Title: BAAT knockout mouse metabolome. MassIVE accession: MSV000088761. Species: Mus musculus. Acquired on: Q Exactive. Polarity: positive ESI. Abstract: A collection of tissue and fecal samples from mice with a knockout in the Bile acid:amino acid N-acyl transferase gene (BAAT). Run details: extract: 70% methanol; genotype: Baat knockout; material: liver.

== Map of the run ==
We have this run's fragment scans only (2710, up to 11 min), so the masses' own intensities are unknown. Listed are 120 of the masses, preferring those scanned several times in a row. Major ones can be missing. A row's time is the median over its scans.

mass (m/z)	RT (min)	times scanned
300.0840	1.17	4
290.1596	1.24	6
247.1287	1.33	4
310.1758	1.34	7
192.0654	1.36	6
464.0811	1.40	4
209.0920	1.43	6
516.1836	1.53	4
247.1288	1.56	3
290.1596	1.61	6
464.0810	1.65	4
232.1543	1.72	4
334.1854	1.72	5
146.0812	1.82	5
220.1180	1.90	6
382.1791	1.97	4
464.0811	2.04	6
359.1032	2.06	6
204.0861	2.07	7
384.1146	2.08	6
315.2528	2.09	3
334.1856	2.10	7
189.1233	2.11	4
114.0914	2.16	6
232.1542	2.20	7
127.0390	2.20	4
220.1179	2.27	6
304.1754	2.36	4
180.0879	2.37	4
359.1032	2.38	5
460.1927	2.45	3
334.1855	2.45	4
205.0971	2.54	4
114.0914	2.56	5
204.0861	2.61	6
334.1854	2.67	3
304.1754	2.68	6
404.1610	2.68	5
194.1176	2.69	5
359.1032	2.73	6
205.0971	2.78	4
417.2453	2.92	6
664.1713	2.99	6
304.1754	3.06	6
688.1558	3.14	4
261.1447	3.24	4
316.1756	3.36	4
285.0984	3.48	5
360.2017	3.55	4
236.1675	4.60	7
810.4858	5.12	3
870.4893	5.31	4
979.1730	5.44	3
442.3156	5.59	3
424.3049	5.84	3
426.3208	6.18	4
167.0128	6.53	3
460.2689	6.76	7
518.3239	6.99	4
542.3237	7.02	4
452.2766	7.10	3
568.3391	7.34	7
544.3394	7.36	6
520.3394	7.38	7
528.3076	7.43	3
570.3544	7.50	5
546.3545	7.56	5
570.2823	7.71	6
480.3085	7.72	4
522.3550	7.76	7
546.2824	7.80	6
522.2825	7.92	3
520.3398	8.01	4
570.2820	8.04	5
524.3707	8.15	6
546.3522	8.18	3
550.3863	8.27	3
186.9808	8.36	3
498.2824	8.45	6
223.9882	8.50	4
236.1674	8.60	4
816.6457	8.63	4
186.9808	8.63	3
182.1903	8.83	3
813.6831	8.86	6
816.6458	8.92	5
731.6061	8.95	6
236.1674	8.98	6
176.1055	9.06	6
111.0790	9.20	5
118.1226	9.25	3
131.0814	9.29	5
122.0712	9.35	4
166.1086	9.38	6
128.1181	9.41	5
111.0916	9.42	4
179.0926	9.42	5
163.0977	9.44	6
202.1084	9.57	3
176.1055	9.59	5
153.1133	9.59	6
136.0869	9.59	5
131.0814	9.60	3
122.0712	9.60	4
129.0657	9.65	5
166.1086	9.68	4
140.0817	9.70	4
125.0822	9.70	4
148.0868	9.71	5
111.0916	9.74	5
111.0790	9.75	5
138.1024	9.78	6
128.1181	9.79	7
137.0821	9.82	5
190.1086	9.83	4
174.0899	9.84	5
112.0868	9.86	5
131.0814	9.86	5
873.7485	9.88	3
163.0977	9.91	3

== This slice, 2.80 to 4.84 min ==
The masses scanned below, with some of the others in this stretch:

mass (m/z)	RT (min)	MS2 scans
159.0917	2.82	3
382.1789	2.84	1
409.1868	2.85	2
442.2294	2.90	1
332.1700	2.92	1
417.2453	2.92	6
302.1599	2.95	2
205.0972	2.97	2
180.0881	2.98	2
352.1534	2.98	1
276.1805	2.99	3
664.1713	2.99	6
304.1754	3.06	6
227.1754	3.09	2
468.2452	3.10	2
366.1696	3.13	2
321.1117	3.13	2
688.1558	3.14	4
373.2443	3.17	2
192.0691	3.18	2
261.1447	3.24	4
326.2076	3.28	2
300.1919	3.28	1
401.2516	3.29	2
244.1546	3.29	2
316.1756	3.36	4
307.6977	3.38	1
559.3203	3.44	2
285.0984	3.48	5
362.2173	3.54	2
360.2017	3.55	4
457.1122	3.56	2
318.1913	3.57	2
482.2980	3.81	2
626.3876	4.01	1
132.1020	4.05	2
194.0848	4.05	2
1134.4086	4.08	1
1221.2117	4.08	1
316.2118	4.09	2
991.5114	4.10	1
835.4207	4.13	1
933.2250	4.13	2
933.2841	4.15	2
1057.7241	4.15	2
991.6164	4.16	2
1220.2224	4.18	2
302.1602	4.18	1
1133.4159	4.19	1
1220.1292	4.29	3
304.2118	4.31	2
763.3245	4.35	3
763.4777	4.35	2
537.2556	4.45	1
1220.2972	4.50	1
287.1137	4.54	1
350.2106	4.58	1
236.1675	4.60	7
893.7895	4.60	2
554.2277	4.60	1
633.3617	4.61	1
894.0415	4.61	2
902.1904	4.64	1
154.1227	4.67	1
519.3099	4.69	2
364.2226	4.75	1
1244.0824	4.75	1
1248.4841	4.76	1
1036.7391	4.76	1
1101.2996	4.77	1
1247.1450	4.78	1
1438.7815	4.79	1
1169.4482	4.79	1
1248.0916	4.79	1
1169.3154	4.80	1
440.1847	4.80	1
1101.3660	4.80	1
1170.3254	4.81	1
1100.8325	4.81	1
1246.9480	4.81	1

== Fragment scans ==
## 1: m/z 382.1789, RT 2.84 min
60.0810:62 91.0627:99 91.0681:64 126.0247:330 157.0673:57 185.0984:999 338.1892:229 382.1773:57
Mass differences fit CO2 to 338.1892. Low-mass fragments fit 60.0810 C3H10N+. Candidate ion formulas, none certain: C18H28N3O4S+ 0.32. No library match.

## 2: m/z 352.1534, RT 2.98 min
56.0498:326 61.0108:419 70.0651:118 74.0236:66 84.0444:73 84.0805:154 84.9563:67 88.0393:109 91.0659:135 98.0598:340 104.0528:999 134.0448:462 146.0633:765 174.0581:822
Tentative composition C13H26N3O6S+. Class: Carboxylic acids and derivatives.
Peak formulas, by exact mass: 174.0581 C7H12NO2S+ | 146.0633 C6H12NOS+ | 134.0448 C4H8NO4+ | 104.0528 C4H10NS+ | 98.0598 C5H8NO+ | 88.0393 C3H6NO2+ | 84.0805 C5H10N+ | 84.0444 C4H6NO+ | 74.0236 C2H4NO2+ | 70.0651 C4H8N+ | 61.0108 C2H5S+ | 56.0498 C3H6N+

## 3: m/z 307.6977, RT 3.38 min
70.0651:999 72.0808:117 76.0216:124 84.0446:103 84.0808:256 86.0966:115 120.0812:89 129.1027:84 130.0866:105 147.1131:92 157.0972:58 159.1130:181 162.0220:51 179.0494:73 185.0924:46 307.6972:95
Low-mass fragments fit 86.0966 C5H12N+, 84.0808 C5H10N+, 84.0446 C4H6NO+, 72.0808 C4H10N+, 70.0651 C4H8N+. Often a marker: 84.0808 (lysine or pipecolate immonium), 70.0651 (proline immonium); isomers are possible. Formula: undetermined. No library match.

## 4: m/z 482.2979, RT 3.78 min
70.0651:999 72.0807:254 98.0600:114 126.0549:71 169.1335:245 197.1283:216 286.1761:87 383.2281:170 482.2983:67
Ion C23H40N5O6+, likely [M+H]+ of C23H39N5O6; structure open.
Structure candidates for C23H39N5O6 [M+H]+, most likely first: 17% CC(NC(=O)C(NC(=O)C1CCCN1C(=O)C1CCCN1C(=O)C(N)C(C)C)C(C)C)C(=O)O (in silico) | 83% not listed
Peak formulas, by exact mass: 482.2983 C23H40N5O6+ precursor | 383.2281 C18H31N4O5+ loss of C5H9NO | 286.1761 C13H24N3O4+ | 197.1283 C10H17N2O2+ | 169.1335 C9H17N2O+ | 126.0549 C6H8NO2+ | 98.0600 C5H8NO+ | 72.0807 C4H10N+ | 70.0651 C4H8N+

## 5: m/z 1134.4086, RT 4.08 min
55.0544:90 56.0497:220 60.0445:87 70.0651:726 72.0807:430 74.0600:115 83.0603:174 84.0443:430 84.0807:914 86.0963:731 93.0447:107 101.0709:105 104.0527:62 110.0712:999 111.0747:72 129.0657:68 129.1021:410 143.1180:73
Low-mass fragments fit 143.1180 C7H15N2O+, 129.0657 C5H9N2O2+, 110.0712 C5H8N3+, 101.0709 C4H9N2O+, 93.0447 C5H5N2+, 86.0963 C5H12N+, 84.0807 C5H10N+, 84.0443 C4H6NO+, 83.0603 C4H7N2+, 74.0600 C3H8NO+, 72.0807 C4H10N+, 70.0651 C4H8N+, 60.0445 C2H6NO+, 56.0497 C3H6N+, 55.0544 C4H7+. Often a marker: 110.0712 (histidine immonium), 86.0963 (leucine or isoleucine immonium), 84.0807 (lysine or pipecolate immonium); isomers are possible. Formula: undetermined. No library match.

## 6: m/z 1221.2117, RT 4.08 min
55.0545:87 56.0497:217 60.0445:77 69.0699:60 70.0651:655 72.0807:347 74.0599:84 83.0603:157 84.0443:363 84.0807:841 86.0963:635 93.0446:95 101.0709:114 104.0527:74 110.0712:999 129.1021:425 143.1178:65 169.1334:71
Low-mass fragments fit 169.1334 C9H17N2O+, 143.1178 C7H15N2O+, 110.0712 C5H8N3+, 101.0709 C4H9N2O+, 93.0446 C5H5N2+, 86.0963 C5H12N+, 84.0807 C5H10N+, 84.0443 C4H6NO+, 83.0603 C4H7N2+, 74.0599 C3H8NO+, 72.0807 C4H10N+, 70.0651 C4H8N+, 69.0699 C5H9+, 60.0445 C2H6NO+, 56.0497 C3H6N+, 55.0545 C4H7+. Often a marker: 110.0712 (histidine immonium), 86.0963 (leucine or isoleucine immonium), 84.0807 (lysine or pipecolate immonium); isomers are possible. Formula: undetermined. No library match.

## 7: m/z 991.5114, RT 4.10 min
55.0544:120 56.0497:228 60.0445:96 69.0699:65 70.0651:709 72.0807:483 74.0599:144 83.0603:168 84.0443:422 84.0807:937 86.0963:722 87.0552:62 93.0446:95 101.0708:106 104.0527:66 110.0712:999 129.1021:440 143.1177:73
Low-mass fragments fit 143.1177 C7H15N2O+, 110.0712 C5H8N3+, 101.0708 C4H9N2O+, 93.0446 C5H5N2+, 87.0552 C3H7N2O+, 86.0963 C5H12N+, 84.0807 C5H10N+, 84.0443 C4H6NO+, 83.0603 C4H7N2+, 74.0599 C3H8NO+, 72.0807 C4H10N+, 70.0651 C4H8N+, 69.0699 C5H9+, 60.0445 C2H6NO+, 56.0497 C3H6N+, 55.0544 C4H7+. Often a marker: 110.0712 (histidine immonium), 86.0963 (leucine or isoleucine immonium), 84.0807 (lysine or pipecolate immonium); isomers are possible. Formula: undetermined. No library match.

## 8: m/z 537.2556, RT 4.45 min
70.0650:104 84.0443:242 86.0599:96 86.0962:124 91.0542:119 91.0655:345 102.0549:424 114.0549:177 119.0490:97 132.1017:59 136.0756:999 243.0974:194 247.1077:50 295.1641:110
Ion C25H37N4O9+, likely [M+H]+ of C25H36N4O9; structure open. Class: Polypeptides.
Peak formulas, by exact mass: 295.1641 C15H23N2O4+ | 247.1077 C13H15N2O3+ | 243.0974 C10H15N2O5+ | 136.0756 C8H10NO+ | 132.1017 C6H14NO2+ | 119.0490 C8H7O+ | 114.0549 C5H8NO2+ | 102.0549 C4H8NO2+ | 91.0542 C7H7+ | 86.0962 C5H12N+ | 86.0599 C4H8NO+ | 84.0443 C4H6NO+ | 70.0650 C4H8N+

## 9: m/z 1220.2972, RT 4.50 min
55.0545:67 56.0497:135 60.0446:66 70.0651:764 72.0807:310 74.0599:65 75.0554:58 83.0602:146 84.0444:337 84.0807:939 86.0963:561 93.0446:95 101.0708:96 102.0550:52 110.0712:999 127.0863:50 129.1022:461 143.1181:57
Low-mass fragments fit 143.1181 C7H15N2O+, 110.0712 C5H8N3+, 102.0550 C4H8NO2+, 101.0708 C4H9N2O+, 93.0446 C5H5N2+, 86.0963 C5H12N+, 84.0807 C5H10N+, 84.0444 C4H6NO+, 83.0602 C4H7N2+, 75.0554 C2H7N2O+, 74.0599 C3H8NO+, 72.0807 C4H10N+, 70.0651 C4H8N+, 60.0446 C2H6NO+, 56.0497 C3H6N+, 55.0545 C4H7+. Often a marker: 110.0712 (histidine immonium), 86.0963 (leucine or isoleucine immonium), 84.0807 (lysine or pipecolate immonium); isomers are possible. Formula: undetermined. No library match.

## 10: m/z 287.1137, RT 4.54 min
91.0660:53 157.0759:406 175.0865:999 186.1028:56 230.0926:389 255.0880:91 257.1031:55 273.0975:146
Ion C14H15N4O3+, likely [M+H]+ of C14H14N4O3; structure open. Class: Pteridines and derivatives.
Structure candidates for C14H14N4O3 [M+H]+, most likely first: 32% 10-(methoxymethyl)-7,8-dimethylbenzo[g]pteridine-2,4-dione, COCn1c2nc(=O)[nH]c(=O)c-2nc2cc(C)c(C)cc21 | 8% 10-(2-hydroxyethyl)-7,8-dimethylbenzo[g]pteridine-2,4-dione, Cc1cc2nc3c(=O)[nH]c(=O)nc-3n(CCO)c2cc1C | 4% COCn1c(=O)nc(O)c2nc3cc(C)c(C)cc3nc21 (in silico) | 3% Cc1cc2c(cc1C)[n+]([O-])c1c(=O)n(C)c(=O)nc-1n2C | 53% not listed
Peak formulas, by exact mass: 273.0975 C13H13N4O3+ loss of CH2 | 257.1031 C13H13N4O2+ loss of CH2O | 255.0880 C13H11N4O2+ loss of CH4O | 230.0926 C12H12N3O2+ loss of C2H3NO | 186.1028 C11H12N3+ | 175.0865 C10H11N2O+ | 157.0759 C10H9N2+

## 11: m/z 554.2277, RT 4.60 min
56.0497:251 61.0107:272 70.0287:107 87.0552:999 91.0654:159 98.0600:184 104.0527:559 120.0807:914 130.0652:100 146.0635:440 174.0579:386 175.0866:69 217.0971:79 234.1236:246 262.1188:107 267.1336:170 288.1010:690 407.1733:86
Ion C24H36N5O8S+, likely [M+H]+ of C24H35N5O8S; structure open.
Peak formulas, by exact mass: 267.1336 C13H19N2O4+ | 262.1188 C13H16N3O3+ | 234.1236 C12H16N3O2+ | 217.0971 C12H13N2O2+ | 175.0866 C10H11N2O+ | 174.0579 C7H12NO2S+ | 146.0635 C6H12NOS+ | 130.0652 C9H8N+ | 104.0527 C4H10NS+ | 98.0600 C5H8NO+ | 87.0552 C3H7N2O+ | 70.0287 C3H4NO+ | 61.0107 C2H5S+ | 56.0497 C3H6N+

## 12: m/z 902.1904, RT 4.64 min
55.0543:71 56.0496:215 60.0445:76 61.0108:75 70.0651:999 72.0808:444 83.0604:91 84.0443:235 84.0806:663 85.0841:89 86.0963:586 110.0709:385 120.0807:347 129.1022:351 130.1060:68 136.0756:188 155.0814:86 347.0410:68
Low-mass fragments fit 155.0814 C7H11N2O2+, 136.0756 C8H10NO+, 110.0709 C5H8N3+, 86.0963 C5H12N+, 84.0806 C5H10N+, 84.0443 C4H6NO+, 83.0604 C4H7N2+, 72.0808 C4H10N+, 70.0651 C4H8N+, 60.0445 C2H6NO+, 56.0496 C3H6N+, 55.0543 C4H7+. Often a marker: 136.0756 (tyrosine immonium), 110.0709 (histidine immonium), 86.0963 (leucine or isoleucine immonium); isomers are possible. Formula: undetermined. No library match.

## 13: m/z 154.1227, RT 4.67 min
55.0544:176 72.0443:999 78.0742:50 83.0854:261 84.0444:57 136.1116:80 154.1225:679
Ion formula C9H16NO+; adduct and structure open.
Peak formulas, by exact mass: 154.1225 C9H16NO+ precursor | 136.1116 C9H14N+ loss of H2O | 84.0444 C4H6NO+ loss of C5H10 | 83.0854 C6H11+ loss of C3H5NO | 72.0443 C3H6NO+ loss of C6H10 | 55.0544 C4H7+ loss of C5H9NO

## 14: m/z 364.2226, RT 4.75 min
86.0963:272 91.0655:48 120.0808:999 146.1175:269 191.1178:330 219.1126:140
Ion C19H30N3O4+, likely [M+H]+ of C19H29N3O4; structure open. Class: Polypeptides.
Structure candidates for C19H29N3O4 [M+H]+, most likely first: 14% COC(=O)C(CC(C)C)NC(=O)C(Cc1ccccc1)NC(=O)C(C)N (in silico) | 86% not listed
Peak formulas, by exact mass: 219.1126 C12H15N2O2+ | 191.1178 C11H15N2O+ | 146.1175 C7H16NO2+ | 86.0963 C5H12N+

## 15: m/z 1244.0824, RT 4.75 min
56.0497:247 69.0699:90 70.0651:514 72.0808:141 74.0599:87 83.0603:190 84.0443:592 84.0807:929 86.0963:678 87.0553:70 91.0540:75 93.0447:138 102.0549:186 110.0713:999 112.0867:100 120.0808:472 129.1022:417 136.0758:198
Low-mass fragments fit 136.0758 C8H10NO+, 112.0867 C5H10N3+, 110.0713 C5H8N3+, 102.0549 C4H8NO2+, 93.0447 C5H5N2+, 91.0540 C7H7+, 87.0553 C3H7N2O+, 86.0963 C5H12N+, 84.0807 C5H10N+, 84.0443 C4H6NO+, 83.0603 C4H7N2+, 74.0599 C3H8NO+, 72.0808 C4H10N+, 70.0651 C4H8N+, 69.0699 C5H9+, 56.0497 C3H6N+. Often a marker: 136.0758 (tyrosine immonium), 110.0713 (histidine immonium), 86.0963 (leucine or isoleucine immonium); isomers are possible. Formula: undetermined. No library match.

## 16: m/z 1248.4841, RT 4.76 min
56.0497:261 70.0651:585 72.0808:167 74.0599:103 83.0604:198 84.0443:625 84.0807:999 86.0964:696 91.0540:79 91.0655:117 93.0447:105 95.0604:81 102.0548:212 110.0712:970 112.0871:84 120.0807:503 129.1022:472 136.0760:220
Low-mass fragments fit 136.0760 C8H10NO+, 112.0871 C5H10N3+, 110.0712 C5H8N3+, 102.0548 C4H8NO2+, 95.0604 C5H7N2+, 93.0447 C5H5N2+, 91.0540 C7H7+, 86.0964 C5H12N+, 84.0807 C5H10N+, 84.0443 C4H6NO+, 83.0604 C4H7N2+, 74.0599 C3H8NO+, 72.0808 C4H10N+, 70.0651 C4H8N+, 56.0497 C3H6N+. Often a marker: 136.0760 (tyrosine immonium), 110.0712 (histidine immonium), 86.0964 (leucine or isoleucine immonium); isomers are possible. Formula: undetermined. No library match.

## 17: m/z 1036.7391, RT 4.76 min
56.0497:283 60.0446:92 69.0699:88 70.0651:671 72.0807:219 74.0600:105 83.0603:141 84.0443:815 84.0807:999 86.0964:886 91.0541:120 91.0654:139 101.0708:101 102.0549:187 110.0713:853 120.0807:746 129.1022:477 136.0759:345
Low-mass fragments fit 136.0759 C8H10NO+, 110.0713 C5H8N3+, 102.0549 C4H8NO2+, 101.0708 C4H9N2O+, 91.0541 C7H7+, 86.0964 C5H12N+, 84.0807 C5H10N+, 84.0443 C4H6NO+, 83.0603 C4H7N2+, 74.0600 C3H8NO+, 72.0807 C4H10N+, 70.0651 C4H8N+, 69.0699 C5H9+, 60.0446 C2H6NO+, 56.0497 C3H6N+. Often a marker: 136.0759 (tyrosine immonium), 110.0713 (histidine immonium), 86.0964 (leucine or isoleucine immonium); isomers are possible. Formula: undetermined. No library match.

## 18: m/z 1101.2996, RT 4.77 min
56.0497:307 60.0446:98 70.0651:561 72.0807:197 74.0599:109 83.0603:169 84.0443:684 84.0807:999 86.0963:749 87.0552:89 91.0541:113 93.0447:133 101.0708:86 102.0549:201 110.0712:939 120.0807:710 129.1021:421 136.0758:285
Low-mass fragments fit 136.0758 C8H10NO+, 110.0712 C5H8N3+, 102.0549 C4H8NO2+, 101.0708 C4H9N2O+, 93.0447 C5H5N2+, 91.0541 C7H7+, 87.0552 C3H7N2O+, 86.0963 C5H12N+, 84.0807 C5H10N+, 84.0443 C4H6NO+, 83.0603 C4H7N2+, 74.0599 C3H8NO+, 72.0807 C4H10N+, 70.0651 C4H8N+, 60.0446 C2H6NO+, 56.0497 C3H6N+. Often a marker: 136.0758 (tyrosine immonium), 110.0712 (histidine immonium), 86.0963 (leucine or isoleucine immonium); isomers are possible. Formula: undetermined. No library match.

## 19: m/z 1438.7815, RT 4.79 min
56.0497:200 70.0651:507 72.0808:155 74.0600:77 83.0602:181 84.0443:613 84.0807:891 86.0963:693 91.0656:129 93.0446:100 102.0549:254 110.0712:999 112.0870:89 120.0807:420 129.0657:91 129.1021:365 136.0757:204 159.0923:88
Low-mass fragments fit 136.0757 C8H10NO+, 129.0657 C5H9N2O2+, 112.0870 C5H10N3+, 110.0712 C5H8N3+, 102.0549 C4H8NO2+, 93.0446 C5H5N2+, 86.0963 C5H12N+, 84.0807 C5H10N+, 84.0443 C4H6NO+, 83.0602 C4H7N2+, 74.0600 C3H8NO+, 72.0808 C4H10N+, 70.0651 C4H8N+, 56.0497 C3H6N+. Often a marker: 136.0757 (tyrosine immonium), 110.0712 (histidine immonium), 86.0963 (leucine or isoleucine immonium); isomers are possible. Formula: undetermined. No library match.

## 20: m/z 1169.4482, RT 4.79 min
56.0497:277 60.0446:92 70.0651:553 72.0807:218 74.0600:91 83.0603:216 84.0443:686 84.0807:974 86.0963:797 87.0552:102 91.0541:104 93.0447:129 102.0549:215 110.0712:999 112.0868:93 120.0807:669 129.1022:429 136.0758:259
Low-mass fragments fit 136.0758 C8H10NO+, 112.0868 C5H10N3+, 110.0712 C5H8N3+, 102.0549 C4H8NO2+, 93.0447 C5H5N2+, 91.0541 C7H7+, 87.0552 C3H7N2O+, 86.0963 C5H12N+, 84.0807 C5H10N+, 84.0443 C4H6NO+, 83.0603 C4H7N2+, 74.0600 C3H8NO+, 72.0807 C4H10N+, 70.0651 C4H8N+, 60.0446 C2H6NO+, 56.0497 C3H6N+. Often a marker: 136.0758 (tyrosine immonium), 110.0712 (histidine immonium), 86.0963 (leucine or isoleucine immonium); isomers are possible. Formula: undetermined. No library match.

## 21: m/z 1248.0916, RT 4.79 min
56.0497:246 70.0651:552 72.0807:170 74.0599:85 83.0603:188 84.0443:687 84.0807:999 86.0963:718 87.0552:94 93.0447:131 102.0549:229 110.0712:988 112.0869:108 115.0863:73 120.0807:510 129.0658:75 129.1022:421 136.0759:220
Low-mass fragments fit 136.0759 C8H10NO+, 129.0658 C5H9N2O2+, 115.0863 C5H11N2O+, 112.0869 C5H10N3+, 110.0712 C5H8N3+, 102.0549 C4H8NO2+, 93.0447 C5H5N2+, 87.0552 C3H7N2O+, 86.0963 C5H12N+, 84.0807 C5H10N+, 84.0443 C4H6NO+, 83.0603 C4H7N2+, 74.0599 C3H8NO+, 72.0807 C4H10N+, 70.0651 C4H8N+, 56.0497 C3H6N+. Often a marker: 136.0759 (tyrosine immonium), 110.0712 (histidine immonium), 86.0963 (leucine or isoleucine immonium); isomers are possible. Formula: undetermined. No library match.

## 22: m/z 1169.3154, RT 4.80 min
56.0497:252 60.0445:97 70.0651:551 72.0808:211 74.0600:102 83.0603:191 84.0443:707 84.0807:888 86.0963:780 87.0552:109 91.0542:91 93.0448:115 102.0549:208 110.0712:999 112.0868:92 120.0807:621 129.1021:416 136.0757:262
Low-mass fragments fit 136.0757 C8H10NO+, 112.0868 C5H10N3+, 110.0712 C5H8N3+, 102.0549 C4H8NO2+, 93.0448 C5H5N2+, 91.0542 C7H7+, 87.0552 C3H7N2O+, 86.0963 C5H12N+, 84.0807 C5H10N+, 84.0443 C4H6NO+, 83.0603 C4H7N2+, 74.0600 C3H8NO+, 72.0808 C4H10N+, 70.0651 C4H8N+, 60.0445 C2H6NO+, 56.0497 C3H6N+. Often a marker: 136.0757 (tyrosine immonium), 110.0712 (histidine immonium), 86.0963 (leucine or isoleucine immonium); isomers are possible. Formula: undetermined. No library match.

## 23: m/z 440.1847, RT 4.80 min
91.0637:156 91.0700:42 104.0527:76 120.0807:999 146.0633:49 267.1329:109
Candidate ion formulas, none certain: C16H36NNaO7PS+ 0.57; C20H30N3O6S+ 0.43. The first would be C16H36NO7PS as [M+Na]+. Under C16H36NNaO7PS+: fragment formulas: 146.0633 C6H12NOS+, 104.0527 C4H10NS+. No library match.

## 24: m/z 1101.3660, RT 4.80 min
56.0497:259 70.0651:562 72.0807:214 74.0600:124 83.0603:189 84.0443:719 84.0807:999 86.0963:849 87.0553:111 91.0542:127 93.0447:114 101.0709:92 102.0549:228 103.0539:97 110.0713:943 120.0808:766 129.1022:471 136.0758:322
Low-mass fragments fit 136.0758 C8H10NO+, 110.0713 C5H8N3+, 103.0539 C8H7+, 102.0549 C4H8NO2+, 101.0709 C4H9N2O+, 93.0447 C5H5N2+, 91.0542 C7H7+, 87.0553 C3H7N2O+, 86.0963 C5H12N+, 84.0807 C5H10N+, 84.0443 C4H6NO+, 83.0603 C4H7N2+, 74.0600 C3H8NO+, 72.0807 C4H10N+, 70.0651 C4H8N+, 56.0497 C3H6N+. Often a marker: 136.0758 (tyrosine immonium), 110.0713 (histidine immonium), 86.0963 (leucine or isoleucine immonium); isomers are possible. Formula: undetermined. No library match.

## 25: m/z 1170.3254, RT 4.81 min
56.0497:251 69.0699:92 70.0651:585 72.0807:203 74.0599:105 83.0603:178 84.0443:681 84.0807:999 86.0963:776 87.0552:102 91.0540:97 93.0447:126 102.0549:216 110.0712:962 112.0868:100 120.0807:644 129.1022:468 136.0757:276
Low-mass fragments fit 136.0757 C8H10NO+, 112.0868 C5H10N3+, 110.0712 C5H8N3+, 102.0549 C4H8NO2+, 93.0447 C5H5N2+, 91.0540 C7H7+, 87.0552 C3H7N2O+, 86.0963 C5H12N+, 84.0807 C5H10N+, 84.0443 C4H6NO+, 83.0603 C4H7N2+, 74.0599 C3H8NO+, 72.0807 C4H10N+, 70.0651 C4H8N+, 69.0699 C5H9+, 56.0497 C3H6N+. Often a marker: 136.0757 (tyrosine immonium), 110.0712 (histidine immonium), 86.0963 (leucine or isoleucine immonium); isomers are possible. Formula: undetermined. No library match.

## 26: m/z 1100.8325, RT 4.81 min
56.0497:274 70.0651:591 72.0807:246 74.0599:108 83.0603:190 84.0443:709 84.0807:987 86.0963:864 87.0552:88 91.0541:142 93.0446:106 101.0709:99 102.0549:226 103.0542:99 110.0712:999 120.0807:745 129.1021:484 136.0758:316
Low-mass fragments fit 136.0758 C8H10NO+, 110.0712 C5H8N3+, 103.0542 C8H7+, 102.0549 C4H8NO2+, 101.0709 C4H9N2O+, 93.0446 C5H5N2+, 91.0541 C7H7+, 87.0552 C3H7N2O+, 86.0963 C5H12N+, 84.0807 C5H10N+, 84.0443 C4H6NO+, 83.0603 C4H7N2+, 74.0599 C3H8NO+, 72.0807 C4H10N+, 70.0651 C4H8N+, 56.0497 C3H6N+. Often a marker: 136.0758 (tyrosine immonium), 110.0712 (histidine immonium), 86.0963 (leucine or isoleucine immonium); isomers are possible. Formula: undetermined. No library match.

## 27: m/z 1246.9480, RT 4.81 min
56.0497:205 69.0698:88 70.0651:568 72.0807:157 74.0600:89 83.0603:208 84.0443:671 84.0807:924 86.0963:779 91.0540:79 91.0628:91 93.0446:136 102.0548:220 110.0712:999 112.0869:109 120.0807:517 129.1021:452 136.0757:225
Low-mass fragments fit 136.0757 C8H10NO+, 112.0869 C5H10N3+, 110.0712 C5H8N3+, 102.0548 C4H8NO2+, 93.0446 C5H5N2+, 91.0540 C7H7+, 86.0963 C5H12N+, 84.0807 C5H10N+, 84.0443 C4H6NO+, 83.0603 C4H7N2+, 74.0600 C3H8NO+, 72.0807 C4H10N+, 70.0651 C4H8N+, 69.0698 C5H9+, 56.0497 C3H6N+. Often a marker: 136.0757 (tyrosine immonium), 110.0712 (histidine immonium), 86.0963 (leucine or isoleucine immonium); isomers are possible. Formula: undetermined. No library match.

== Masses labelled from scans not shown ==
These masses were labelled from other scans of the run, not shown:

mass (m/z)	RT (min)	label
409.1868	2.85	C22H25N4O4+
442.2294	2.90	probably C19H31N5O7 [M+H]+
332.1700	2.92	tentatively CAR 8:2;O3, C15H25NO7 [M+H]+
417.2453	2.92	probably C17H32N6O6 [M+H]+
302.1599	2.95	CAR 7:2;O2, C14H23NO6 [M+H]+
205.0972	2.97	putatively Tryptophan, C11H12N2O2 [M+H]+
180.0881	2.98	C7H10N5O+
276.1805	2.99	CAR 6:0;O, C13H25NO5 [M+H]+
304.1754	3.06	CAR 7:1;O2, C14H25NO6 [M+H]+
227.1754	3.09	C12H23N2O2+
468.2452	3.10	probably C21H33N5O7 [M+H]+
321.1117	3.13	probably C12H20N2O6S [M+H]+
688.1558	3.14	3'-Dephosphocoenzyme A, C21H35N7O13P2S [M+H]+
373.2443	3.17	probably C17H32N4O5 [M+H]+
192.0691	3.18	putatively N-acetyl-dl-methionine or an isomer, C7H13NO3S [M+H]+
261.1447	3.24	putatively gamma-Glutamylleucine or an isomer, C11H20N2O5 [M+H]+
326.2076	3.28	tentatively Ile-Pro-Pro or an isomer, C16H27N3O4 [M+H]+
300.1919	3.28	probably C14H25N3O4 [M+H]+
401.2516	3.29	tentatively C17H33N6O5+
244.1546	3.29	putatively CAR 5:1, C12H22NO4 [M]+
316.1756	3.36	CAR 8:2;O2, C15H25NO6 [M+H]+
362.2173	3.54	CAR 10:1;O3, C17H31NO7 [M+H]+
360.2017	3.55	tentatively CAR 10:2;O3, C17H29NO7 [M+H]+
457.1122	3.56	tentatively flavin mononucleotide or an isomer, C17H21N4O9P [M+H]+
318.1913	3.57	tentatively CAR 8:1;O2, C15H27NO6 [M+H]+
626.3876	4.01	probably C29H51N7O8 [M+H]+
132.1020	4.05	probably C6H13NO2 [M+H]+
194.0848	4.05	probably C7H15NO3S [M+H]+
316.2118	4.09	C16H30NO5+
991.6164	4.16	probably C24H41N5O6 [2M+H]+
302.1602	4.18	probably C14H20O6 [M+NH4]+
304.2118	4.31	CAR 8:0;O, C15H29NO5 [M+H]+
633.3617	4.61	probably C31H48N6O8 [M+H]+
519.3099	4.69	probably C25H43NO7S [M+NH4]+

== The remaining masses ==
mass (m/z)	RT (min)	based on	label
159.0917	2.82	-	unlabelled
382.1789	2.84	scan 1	unlabelled
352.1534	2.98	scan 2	tentatively C13H26N3O6S+
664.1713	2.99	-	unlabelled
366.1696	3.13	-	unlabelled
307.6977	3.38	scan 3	unlabelled
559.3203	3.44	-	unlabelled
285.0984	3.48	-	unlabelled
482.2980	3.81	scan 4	probably C23H39N5O6 [M+H]+
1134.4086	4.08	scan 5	unlabelled
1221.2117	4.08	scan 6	unlabelled
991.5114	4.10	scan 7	unlabelled
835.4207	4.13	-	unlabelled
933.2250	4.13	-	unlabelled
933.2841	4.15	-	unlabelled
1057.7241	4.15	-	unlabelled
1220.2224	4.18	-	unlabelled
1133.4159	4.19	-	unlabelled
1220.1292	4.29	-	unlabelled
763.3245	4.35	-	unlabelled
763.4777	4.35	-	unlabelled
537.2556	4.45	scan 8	probably C25H36N4O9 [M+H]+
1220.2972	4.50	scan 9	unlabelled
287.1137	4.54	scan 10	probably C14H14N4O3 [M+H]+
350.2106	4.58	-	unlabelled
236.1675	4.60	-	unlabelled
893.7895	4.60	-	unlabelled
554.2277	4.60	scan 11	probably C24H35N5O8S [M+H]+
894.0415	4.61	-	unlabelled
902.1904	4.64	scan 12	unlabelled
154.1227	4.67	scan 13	C9H16NO+
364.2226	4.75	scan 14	probably C19H29N3O4 [M+H]+
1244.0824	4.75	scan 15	unlabelled
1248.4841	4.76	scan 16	unlabelled
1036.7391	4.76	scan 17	unlabelled
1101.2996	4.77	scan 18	unlabelled
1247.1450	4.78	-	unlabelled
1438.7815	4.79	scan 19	unlabelled
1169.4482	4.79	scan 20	unlabelled
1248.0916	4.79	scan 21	unlabelled
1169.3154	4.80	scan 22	unlabelled
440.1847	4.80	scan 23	unlabelled
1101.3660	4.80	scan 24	unlabelled
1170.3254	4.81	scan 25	unlabelled
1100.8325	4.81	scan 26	unlabelled
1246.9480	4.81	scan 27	unlabelled